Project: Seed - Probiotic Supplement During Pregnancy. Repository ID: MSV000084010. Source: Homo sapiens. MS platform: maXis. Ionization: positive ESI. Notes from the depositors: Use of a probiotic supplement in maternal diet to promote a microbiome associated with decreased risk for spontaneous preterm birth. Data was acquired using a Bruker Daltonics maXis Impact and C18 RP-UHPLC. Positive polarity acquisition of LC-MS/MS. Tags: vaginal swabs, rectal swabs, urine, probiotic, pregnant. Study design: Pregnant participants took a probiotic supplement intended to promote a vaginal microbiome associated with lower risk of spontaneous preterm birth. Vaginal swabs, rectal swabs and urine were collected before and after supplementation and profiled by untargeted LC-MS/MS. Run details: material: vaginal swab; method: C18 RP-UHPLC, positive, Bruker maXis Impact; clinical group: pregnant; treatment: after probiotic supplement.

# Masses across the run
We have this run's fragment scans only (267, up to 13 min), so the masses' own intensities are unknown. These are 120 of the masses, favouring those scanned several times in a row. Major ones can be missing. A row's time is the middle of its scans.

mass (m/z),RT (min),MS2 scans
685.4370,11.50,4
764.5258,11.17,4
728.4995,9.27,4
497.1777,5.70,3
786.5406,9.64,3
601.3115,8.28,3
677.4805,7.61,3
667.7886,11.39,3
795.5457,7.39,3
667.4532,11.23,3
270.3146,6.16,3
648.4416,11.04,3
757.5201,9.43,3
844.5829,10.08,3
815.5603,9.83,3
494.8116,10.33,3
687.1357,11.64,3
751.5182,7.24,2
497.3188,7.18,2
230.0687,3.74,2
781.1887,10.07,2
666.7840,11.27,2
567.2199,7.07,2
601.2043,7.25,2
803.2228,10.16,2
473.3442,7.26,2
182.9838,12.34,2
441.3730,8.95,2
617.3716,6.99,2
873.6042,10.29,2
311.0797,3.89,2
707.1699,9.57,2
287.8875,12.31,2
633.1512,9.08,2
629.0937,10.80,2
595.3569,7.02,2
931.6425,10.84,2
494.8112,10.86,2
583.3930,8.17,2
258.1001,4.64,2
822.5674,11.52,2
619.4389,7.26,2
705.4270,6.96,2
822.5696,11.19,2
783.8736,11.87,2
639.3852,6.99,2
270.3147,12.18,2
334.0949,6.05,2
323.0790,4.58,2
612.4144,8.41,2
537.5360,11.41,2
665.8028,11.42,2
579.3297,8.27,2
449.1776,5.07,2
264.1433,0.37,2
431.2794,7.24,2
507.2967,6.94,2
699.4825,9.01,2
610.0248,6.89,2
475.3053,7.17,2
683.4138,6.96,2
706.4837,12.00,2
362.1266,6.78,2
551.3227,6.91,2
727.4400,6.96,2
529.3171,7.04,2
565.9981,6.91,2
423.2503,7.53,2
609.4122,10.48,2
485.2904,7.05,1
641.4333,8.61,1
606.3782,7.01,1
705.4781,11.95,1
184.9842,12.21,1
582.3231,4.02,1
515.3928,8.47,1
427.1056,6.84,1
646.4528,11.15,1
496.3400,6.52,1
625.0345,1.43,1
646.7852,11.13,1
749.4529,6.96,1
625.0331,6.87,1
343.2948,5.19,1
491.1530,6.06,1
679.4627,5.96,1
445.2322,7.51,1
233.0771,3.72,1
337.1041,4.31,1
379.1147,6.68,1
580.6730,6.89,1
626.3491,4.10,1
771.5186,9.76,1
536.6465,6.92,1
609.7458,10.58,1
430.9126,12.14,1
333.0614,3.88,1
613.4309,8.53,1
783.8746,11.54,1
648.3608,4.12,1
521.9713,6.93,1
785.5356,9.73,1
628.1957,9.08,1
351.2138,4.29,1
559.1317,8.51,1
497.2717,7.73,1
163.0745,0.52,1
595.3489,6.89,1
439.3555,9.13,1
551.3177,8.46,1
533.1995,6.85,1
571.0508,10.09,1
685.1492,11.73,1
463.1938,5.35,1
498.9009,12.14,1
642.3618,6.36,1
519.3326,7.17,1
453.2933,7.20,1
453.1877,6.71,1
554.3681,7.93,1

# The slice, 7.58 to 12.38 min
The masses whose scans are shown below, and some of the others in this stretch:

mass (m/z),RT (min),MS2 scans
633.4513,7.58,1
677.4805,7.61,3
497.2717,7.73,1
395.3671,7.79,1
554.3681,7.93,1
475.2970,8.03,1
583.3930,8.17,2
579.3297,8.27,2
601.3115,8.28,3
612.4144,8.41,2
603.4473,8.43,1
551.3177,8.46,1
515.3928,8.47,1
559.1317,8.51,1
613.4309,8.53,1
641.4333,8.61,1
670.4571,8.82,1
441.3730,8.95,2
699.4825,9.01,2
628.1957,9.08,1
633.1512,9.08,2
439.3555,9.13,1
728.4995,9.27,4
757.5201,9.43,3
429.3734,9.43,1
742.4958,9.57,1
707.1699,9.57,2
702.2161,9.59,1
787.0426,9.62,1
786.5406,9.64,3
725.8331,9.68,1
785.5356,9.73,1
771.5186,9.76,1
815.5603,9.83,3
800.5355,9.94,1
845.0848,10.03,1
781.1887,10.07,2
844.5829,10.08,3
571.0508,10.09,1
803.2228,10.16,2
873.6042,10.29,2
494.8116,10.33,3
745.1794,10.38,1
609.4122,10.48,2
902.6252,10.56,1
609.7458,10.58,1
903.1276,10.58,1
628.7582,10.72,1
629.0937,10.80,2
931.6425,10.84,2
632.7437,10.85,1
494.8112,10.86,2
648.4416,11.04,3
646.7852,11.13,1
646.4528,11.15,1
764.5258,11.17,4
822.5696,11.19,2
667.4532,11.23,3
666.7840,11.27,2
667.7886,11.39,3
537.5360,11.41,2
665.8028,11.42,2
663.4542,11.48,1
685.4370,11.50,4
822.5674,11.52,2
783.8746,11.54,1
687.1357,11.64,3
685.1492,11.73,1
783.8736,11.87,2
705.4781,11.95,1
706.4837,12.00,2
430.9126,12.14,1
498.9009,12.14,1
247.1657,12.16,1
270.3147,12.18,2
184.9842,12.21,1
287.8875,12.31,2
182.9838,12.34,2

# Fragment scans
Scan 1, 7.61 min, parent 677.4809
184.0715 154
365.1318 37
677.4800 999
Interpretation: Ion formula probably C35H70N2O8P+.
Peaks: 184.0715 C5H15NO4P+; 677.4800 precursor

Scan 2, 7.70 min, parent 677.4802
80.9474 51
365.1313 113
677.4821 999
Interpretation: Ion formula probably C35H70N2O8P+. A better scan would help confirm this.

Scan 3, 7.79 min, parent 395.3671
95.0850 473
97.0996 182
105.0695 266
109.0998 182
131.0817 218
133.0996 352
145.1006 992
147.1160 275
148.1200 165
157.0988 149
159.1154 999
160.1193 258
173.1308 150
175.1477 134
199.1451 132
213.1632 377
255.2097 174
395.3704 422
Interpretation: Ion formula probably C29H47+. Estimated probability 0.78.
Peaks: 95.0850 C7H11+; 97.0996 C7H13+; 105.0695 C8H9+; 109.0998 C8H13+; 133.0996 C10H13+; 145.1006 C11H13+; 147.1160 C11H15+; 159.1154 C12H15+; 173.1308 C13H17+; 175.1477 C13H19+; 213.1632 C16H21+; 255.2097 C19H27+; 395.3704 precursor

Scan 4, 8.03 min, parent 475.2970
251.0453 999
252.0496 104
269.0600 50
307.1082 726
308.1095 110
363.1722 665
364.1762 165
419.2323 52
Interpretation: [M+H]+ of C28H43O4P; best candidate, uncertain: bis(2,4-ditert-butylphenyl) hydrogen phosphate, CC(C)(C)c1ccc(OP(=O)(O)Oc2ccc(C(C)(C)C)cc2C(C)(C)C)c(C(C)(C)C)c1. Estimated probability 0.57. Likely class: Organic phosphoric acids and derivatives.
Possible structures for C28H43O4P [M+H]+ (probability): 0.57 bis(2,4-ditert-butylphenyl) hydrogen phosphate, CC(C)(C)c1ccc(OP(=O)(O)Oc2ccc(C(C)(C)C)cc2C(C)(C)C)c(C(C)(C)C)c1; 0.43 other
Peaks: 251.0453 C12H12O4P+; 307.1082 C16H20O4P+; 363.1722 C20H28O4P+; 419.2323 C24H36O4P+ (C4H8 lost)

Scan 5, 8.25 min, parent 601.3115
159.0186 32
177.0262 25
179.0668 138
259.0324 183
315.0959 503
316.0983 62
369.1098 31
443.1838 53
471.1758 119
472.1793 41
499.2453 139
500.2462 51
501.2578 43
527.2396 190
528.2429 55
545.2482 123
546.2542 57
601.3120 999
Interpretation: C28H51NaO10P+; most likely C28H51O10P as [M+Na]+. No structure assigned. Estimated probability 0.85.
Peaks: 159.0186 C4H9NaO3P+; 179.0668 C8H12NaO3+; 369.1098 C15H23NaO7P+; 443.1838 C19H33NaO8P+; 471.1758 C20H33NaO9P+; 527.2396 C24H41NaO9P+ (C4H10O lost); 545.2482 C24H43NaO10P+ (C4H8 lost); 601.3120 precursor

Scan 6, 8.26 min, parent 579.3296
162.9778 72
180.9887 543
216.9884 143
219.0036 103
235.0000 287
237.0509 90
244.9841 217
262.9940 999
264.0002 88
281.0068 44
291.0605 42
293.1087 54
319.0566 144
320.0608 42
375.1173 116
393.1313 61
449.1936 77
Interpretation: Elutes with scan 5, and the two masses fit one molecule, C28H51O10P, as [M+Na]+ there and [M+H]+ here. That would make the ion C28H52O10P+.
Peaks: 162.9778 C4H4O5P+; 180.9887 C4H6O6P+; 216.9884 C7H6O6P+; 219.0036 C7H8O6P+; 235.0000 C7H8O7P+; 237.0509 C8H14O6P+; 244.9841 C8H6O7P+; 262.9940 C8H8O8P+; 393.1313 C16H26O9P+; 449.1936 C20H34O9P+

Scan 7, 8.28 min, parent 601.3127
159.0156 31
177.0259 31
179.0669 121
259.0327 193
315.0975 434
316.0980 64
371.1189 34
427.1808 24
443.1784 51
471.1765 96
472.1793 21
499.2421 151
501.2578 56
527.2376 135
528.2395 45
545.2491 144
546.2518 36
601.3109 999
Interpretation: C28H51NaO10P+; most likely C28H51O10P as [M+Na]+. No structure assigned. Estimated probability 0.84.
Peaks: 179.0669 C8H12NaO3+; 443.1784 C19H33NaO8P+; 471.1765 C20H33NaO9P+; 527.2376 C24H41NaO9P+ (C4H10O lost); 545.2491 C24H43NaO10P+ (C4H8 lost); 601.3109 precursor

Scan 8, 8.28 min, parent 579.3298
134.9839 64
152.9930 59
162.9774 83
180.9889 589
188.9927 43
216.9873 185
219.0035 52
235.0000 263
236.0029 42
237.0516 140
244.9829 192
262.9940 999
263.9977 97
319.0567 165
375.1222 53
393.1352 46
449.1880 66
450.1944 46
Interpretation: Appears at about the same time as scan 5, and the two masses fit one molecule, C28H51O10P, as [M+Na]+ there and [M+H]+ here. So this ion is probably C28H52O10P+.
Possible structures for C28H51O10P [M+H]+ (probability): 0.18 CCCCOC(=O)CC(C(=O)OCCCC)P(=O)(OCCCC)C(CC(=O)OCCCC)C(=O)OCCCC (in silico); 0.82 other
Peaks: 134.9839 C3H4O4P+; 162.9774 C4H4O5P+; 180.9889 C4H6O6P+; 219.0035 C7H8O6P+; 235.0000 C7H8O7P+; 237.0516 C8H14O6P+; 244.9829 C8H6O7P+; 262.9940 C8H8O8P+; 393.1352 C16H26O9P+

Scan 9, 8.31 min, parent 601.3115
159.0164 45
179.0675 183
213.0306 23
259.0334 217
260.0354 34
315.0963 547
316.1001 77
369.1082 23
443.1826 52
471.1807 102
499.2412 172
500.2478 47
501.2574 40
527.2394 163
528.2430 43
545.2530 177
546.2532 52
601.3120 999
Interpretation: C28H51NaO10P+; most likely C28H51O10P as [M+Na]+. No structure assigned. Estimated probability 0.85.
Peaks: 179.0675 C8H12NaO3+; 369.1082 C15H23NaO7P+; 443.1826 C19H33NaO8P+; 471.1807 C20H33NaO9P+; 527.2394 C24H41NaO9P+ (C4H10O lost); 545.2530 C24H43NaO10P+ (C4H8 lost); 601.3120 precursor

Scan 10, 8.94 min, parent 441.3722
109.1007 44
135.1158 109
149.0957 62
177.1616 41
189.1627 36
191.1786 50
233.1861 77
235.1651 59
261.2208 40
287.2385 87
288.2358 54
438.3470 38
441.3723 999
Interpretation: [M+H]+ of C30H48O2; a weak lead is 11-oxo-alpha-amyrin, CC1CCC2(C)CCC3(C)C(=CC(=O)C4C5(C)CCC(O)C(C)(C)C5CCC43C)C2C1C or something close to it. Estimated probability 0.66.
Possible structures for C30H48O2 [M+H]+ (probability): 0.18 11-oxo-alpha-amyrin, CC1CCC2(C)CCC3(C)C(=CC(=O)C4C5(C)CCC(O)C(C)(C)C5CCC43C)C2C1C; 0.11 11-oxo-beta-amyrin, CC1(C)CCC2(C)CCC3(C)C(=CC(=O)C4C5(C)CCC(O)C(C)(C)C5CCC43C)C2C1; 0.71 other
Peaks: 109.1007 C8H13+; 135.1158 C10H15+; 149.0957 C10H13O+; 189.1627 C14H21+; 191.1786 C14H23+; 261.2208 C18H29O+; 287.2385 C20H31O+; 441.3723 precursor

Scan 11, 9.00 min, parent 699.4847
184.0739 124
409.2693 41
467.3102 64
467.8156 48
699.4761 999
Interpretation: A weak lead: PC 30:4, C38H68NO8P, [M+H]+. What was isolated is the M+1 isotope of that ion. Estimated probability 0.50.

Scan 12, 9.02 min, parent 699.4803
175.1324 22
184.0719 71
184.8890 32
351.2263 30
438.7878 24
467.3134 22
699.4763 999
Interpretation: A weak lead: PC 30:4, C38H68NO8P, [M+H]+. What was isolated is the M+1 isotope of that ion. Estimated probability 0.53.

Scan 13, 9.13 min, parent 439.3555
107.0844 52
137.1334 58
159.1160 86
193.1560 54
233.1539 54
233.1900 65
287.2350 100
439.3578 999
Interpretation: The ion is C30H47O2+. A better scan would help confirm this. Estimated probability 0.91.
Peaks: 107.0844 C8H11+; 137.1334 C10H17+; 159.1160 C12H15+; 233.1539 C15H21O2+; 233.1900 C16H25O+; 287.2350 C20H31O+; 439.3578 precursor

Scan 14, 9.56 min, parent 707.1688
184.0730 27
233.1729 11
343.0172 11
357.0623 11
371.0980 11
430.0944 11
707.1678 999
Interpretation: Reads as siloxane background ion. A better scan would help confirm this. Estimated probability 0.93.

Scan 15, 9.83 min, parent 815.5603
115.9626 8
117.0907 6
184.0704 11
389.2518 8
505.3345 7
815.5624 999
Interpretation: Ion formula probably C44H81NO10P+. What was isolated is the M+1 isotope of that ion.

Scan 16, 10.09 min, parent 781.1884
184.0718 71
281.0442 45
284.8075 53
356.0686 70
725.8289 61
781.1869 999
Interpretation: Reads as siloxane background ion. A better scan would help confirm this. Estimated probability 0.92.

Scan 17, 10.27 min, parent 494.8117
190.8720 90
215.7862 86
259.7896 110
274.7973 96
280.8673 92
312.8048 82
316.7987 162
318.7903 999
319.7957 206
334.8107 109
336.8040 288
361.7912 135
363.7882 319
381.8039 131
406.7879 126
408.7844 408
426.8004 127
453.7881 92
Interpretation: Reads as inorganic or metal-containing ion. Estimated probability 0.80.

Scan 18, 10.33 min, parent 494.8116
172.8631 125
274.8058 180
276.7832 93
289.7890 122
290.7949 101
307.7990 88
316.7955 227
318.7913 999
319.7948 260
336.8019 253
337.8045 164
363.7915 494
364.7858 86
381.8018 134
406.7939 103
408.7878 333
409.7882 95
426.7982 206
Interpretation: Reads as inorganic or metal-containing ion. Estimated probability 0.80.

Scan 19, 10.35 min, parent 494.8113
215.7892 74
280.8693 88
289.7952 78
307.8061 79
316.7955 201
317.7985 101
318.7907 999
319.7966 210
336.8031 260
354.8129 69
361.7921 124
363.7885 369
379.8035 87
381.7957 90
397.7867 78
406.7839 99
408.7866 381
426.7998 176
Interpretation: Reads as inorganic or metal-containing ion. Estimated probability 0.80.

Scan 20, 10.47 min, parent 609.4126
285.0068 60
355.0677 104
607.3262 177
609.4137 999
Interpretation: Reads as siloxane background ion. Estimated probability 0.95.

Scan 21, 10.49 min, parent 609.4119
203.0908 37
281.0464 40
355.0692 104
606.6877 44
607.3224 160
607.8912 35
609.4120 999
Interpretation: Reads as siloxane background ion. A better scan would help confirm this. Estimated probability 0.93.

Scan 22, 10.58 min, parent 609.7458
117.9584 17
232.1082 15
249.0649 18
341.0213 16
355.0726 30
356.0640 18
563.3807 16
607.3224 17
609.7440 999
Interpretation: Reads as siloxane background ion. A better scan would help confirm this. Estimated probability 0.92.

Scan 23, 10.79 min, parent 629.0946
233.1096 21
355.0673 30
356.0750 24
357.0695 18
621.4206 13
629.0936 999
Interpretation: Reads as siloxane background ion. A better scan would help confirm this. Estimated probability 0.93.

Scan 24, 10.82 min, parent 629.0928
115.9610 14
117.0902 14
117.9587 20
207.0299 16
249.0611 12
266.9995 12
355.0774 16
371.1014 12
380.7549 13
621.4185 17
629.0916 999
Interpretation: Reads as siloxane background ion. A better scan would help confirm this. Estimated probability 0.93.

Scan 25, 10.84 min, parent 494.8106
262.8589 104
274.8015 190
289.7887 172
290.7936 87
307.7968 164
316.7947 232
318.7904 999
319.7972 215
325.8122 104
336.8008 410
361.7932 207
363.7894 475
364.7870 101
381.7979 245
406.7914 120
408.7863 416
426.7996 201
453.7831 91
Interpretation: Reads as inorganic or metal-containing ion. Estimated probability 0.80.

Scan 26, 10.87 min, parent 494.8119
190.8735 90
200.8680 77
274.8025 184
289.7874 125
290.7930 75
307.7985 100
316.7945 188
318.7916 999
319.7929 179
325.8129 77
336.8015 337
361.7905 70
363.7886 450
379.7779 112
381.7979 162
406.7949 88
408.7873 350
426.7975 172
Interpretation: Reads as inorganic or metal-containing ion. Estimated probability 0.80.

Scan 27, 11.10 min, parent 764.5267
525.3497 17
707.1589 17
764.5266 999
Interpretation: Ion formula probably C43H75NO8P+. A better scan would help confirm this. Estimated probability 0.80.
Peaks: 525.3497 C26H54O8P+; 764.5266 precursor

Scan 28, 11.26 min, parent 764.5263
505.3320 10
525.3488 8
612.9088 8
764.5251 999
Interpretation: Ion formula probably C43H75NO8P+. A better scan would help confirm this.

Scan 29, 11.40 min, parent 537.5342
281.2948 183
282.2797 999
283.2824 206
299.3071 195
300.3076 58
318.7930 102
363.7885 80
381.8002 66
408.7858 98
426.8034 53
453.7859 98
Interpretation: [M+H]+ of C34H68N2O2; a weak lead is N-[2-(hexadecanoylamino)ethyl]hexadecanamide, CCCCCCCCCCCCCCCC(=O)NCCNC(=O)CCCCCCCCCCCCCCC or something close to it. A better scan would help confirm this. Estimated probability 0.56.
Peaks: 281.2948 C18H37N2+; 282.2797 C18H36NO+; 299.3071 C18H39N2O+

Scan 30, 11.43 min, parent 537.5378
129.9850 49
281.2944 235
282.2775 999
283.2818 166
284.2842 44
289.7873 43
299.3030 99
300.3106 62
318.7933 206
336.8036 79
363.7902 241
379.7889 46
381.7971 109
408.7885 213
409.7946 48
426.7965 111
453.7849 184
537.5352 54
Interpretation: [M+H]+ of C34H68N2O2; a weak lead is N-[2-(hexadecanoylamino)ethyl]hexadecanamide, CCCCCCCCCCCCCCCC(=O)NCCNC(=O)CCCCCCCCCCCCCCC or something close to it. Estimated probability 0.64.
Peaks: 281.2944 C18H37N2+; 282.2775 C18H36NO+; 299.3030 C18H39N2O+; 537.5352 precursor

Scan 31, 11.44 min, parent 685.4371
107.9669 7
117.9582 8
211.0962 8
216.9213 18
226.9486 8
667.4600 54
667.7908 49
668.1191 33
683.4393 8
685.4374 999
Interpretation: The ion is C42H63NaO4P+. Another ion of the same compound would help confirm this.

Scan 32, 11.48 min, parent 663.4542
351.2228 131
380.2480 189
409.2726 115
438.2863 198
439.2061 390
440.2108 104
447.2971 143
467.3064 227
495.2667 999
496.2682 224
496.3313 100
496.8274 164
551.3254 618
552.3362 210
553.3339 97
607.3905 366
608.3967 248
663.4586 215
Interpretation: [M+H]+ of C42H63O4P. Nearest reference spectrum Tris(2,4-di-tert-butylphenyl)phosphate, CC(C)(C)c1ccc(OP(=O)(Oc2ccc(C(C)(C)C)cc2C(C)(C)C)Oc2ccc(C(C)(C)C)cc2C(C)(C)C)c(C(C)(C)C)c1; the fit is partial, so an isomer is as likely.
Peaks: 439.2061 C26H32O4P+; 495.2667 C30H40O4P+; 551.3254 C34H48O4P+; 607.3905 C38H56O4P+ (C4H8 lost); 663.4586 precursor

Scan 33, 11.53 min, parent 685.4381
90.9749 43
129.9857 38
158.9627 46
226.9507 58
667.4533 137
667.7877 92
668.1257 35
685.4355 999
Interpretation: Elutes with scan 32, and together they fit one molecule, C42H63O4P, as [M+H]+ there and [M+Na]+ here. The ion is then C42H63NaO4P+.

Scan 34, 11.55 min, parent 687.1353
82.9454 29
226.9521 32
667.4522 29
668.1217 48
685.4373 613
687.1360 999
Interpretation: Reads as inorganic or metal-containing ion. A better scan would help confirm this. Estimated probability 0.58.

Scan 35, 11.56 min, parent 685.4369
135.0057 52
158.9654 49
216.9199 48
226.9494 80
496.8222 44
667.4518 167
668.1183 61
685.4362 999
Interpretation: Comes out with scan 32, and together they fit one molecule, C42H63O4P, as [M+H]+ there and [M+Na]+ here. So this ion is probably C42H63NaO4P+.

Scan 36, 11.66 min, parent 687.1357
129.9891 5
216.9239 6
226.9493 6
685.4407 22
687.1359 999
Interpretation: Reads as inorganic or metal-containing ion. A better scan would help confirm this. Estimated probability 0.77.

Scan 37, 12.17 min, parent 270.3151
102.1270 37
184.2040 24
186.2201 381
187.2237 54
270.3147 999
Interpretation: The ion is C18H40N+. A better scan would help confirm this. Estimated probability 0.97.
Peaks: 102.1270 C6H16N+; 186.2201 C12H28N+ (C6H12 lost); 270.3147 precursor

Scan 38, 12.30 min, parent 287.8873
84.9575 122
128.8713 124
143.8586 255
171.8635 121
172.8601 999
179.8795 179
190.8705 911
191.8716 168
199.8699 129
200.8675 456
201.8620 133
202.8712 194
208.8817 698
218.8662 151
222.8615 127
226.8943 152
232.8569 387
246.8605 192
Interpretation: Reads as inorganic or metal-containing ion. Estimated probability 0.80.

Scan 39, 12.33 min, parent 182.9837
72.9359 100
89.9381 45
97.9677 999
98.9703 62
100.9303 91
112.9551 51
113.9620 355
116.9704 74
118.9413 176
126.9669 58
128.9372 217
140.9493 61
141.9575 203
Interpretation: Reads as inorganic or metal-containing ion. Estimated probability 0.80.

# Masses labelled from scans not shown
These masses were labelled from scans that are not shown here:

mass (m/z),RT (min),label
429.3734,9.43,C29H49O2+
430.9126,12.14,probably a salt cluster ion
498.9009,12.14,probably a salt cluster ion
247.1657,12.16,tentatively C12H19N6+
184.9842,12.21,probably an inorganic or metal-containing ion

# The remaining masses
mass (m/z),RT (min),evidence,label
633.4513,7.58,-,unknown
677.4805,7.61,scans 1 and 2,tentatively C35H70N2O8P+
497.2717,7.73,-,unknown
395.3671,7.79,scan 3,tentatively C29H47+
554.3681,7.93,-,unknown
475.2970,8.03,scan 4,"tentatively bis(2,4-ditert-butylphenyl) hydrogen phosphate, C28H43O4P [M+H]+, usually a lab contaminant"
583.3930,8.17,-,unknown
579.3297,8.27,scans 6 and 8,probably C28H51O10P [M+H]+
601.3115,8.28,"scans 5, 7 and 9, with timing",probably [M+Na]+ of the molecule that gives 579.3297 (C28H51O10P)
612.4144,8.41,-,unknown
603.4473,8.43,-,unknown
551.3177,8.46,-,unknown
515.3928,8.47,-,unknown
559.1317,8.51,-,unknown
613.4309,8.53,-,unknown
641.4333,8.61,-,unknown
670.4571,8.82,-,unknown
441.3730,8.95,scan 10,"tentatively 11-oxo-alpha-amyrin or an isomer, C30H48O2 [M+H]+"
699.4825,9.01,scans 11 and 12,perhaps an isotope peak of C38H69NO8P+
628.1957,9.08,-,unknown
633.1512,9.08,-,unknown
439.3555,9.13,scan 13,probably C30H47O2+
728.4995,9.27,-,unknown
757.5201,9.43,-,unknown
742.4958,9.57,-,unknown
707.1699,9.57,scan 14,probably a siloxane background ion
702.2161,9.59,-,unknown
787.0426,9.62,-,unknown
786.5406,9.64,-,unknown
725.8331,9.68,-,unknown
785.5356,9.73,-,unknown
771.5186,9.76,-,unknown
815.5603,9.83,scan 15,perhaps an isotope peak of C44H81NO10P+
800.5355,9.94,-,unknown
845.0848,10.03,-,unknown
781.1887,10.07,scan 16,probably a siloxane background ion
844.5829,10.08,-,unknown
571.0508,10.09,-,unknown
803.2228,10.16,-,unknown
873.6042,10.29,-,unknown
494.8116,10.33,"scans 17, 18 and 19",probably an inorganic or metal-containing ion
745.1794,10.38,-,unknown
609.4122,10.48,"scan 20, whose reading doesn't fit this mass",unknown
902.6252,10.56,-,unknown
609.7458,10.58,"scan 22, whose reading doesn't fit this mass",unknown
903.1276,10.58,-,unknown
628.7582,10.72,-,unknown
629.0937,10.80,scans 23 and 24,probably a siloxane background ion
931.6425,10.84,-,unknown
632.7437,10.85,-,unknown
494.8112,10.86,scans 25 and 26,probably an inorganic or metal-containing ion
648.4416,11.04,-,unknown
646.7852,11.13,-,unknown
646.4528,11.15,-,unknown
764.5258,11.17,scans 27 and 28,tentatively C43H75NO8P+
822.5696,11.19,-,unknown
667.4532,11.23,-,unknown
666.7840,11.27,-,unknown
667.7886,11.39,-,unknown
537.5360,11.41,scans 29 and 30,"tentatively N-[2-(hexadecanoylamino)ethyl]hexadecanamide or an isomer, C34H68N2O2 [M+H]+, usually a lab contaminant"
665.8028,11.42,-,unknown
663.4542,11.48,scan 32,"tentatively Tris(2,4-di-tert-butylphenyl)phosphate or an isomer, C42H63O4P [M+H]+, usually a lab contaminant"
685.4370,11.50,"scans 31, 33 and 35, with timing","probably [M+Na]+ of the molecule that gives 663.4542 (tentatively Tris(2,4-di-tert-butylphenyl)phosphate or an isomer), usually a lab contaminant"
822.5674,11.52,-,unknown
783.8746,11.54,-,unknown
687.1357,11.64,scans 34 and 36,probably an inorganic or metal-containing ion
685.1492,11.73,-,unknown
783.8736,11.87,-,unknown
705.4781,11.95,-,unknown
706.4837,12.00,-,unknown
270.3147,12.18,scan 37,probably C18H40N+
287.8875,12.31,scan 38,probably an inorganic or metal-containing ion
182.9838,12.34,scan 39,probably an inorganic or metal-containing ion

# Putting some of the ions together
- At 8.27 min, 2 masses probably come from one molecule, C28H51O10P: 579.3297 [M+H]+ and 601.3115 [M+Na]+.
- At 11.48 min, 2 masses probably come from one molecule, tentatively Tris(2,4-di-tert-butylphenyl)phosphate or an isomer (C42H63O4P), usually a lab contaminant: 663.4542 [M+H]+ and 685.4370 [M+Na]+.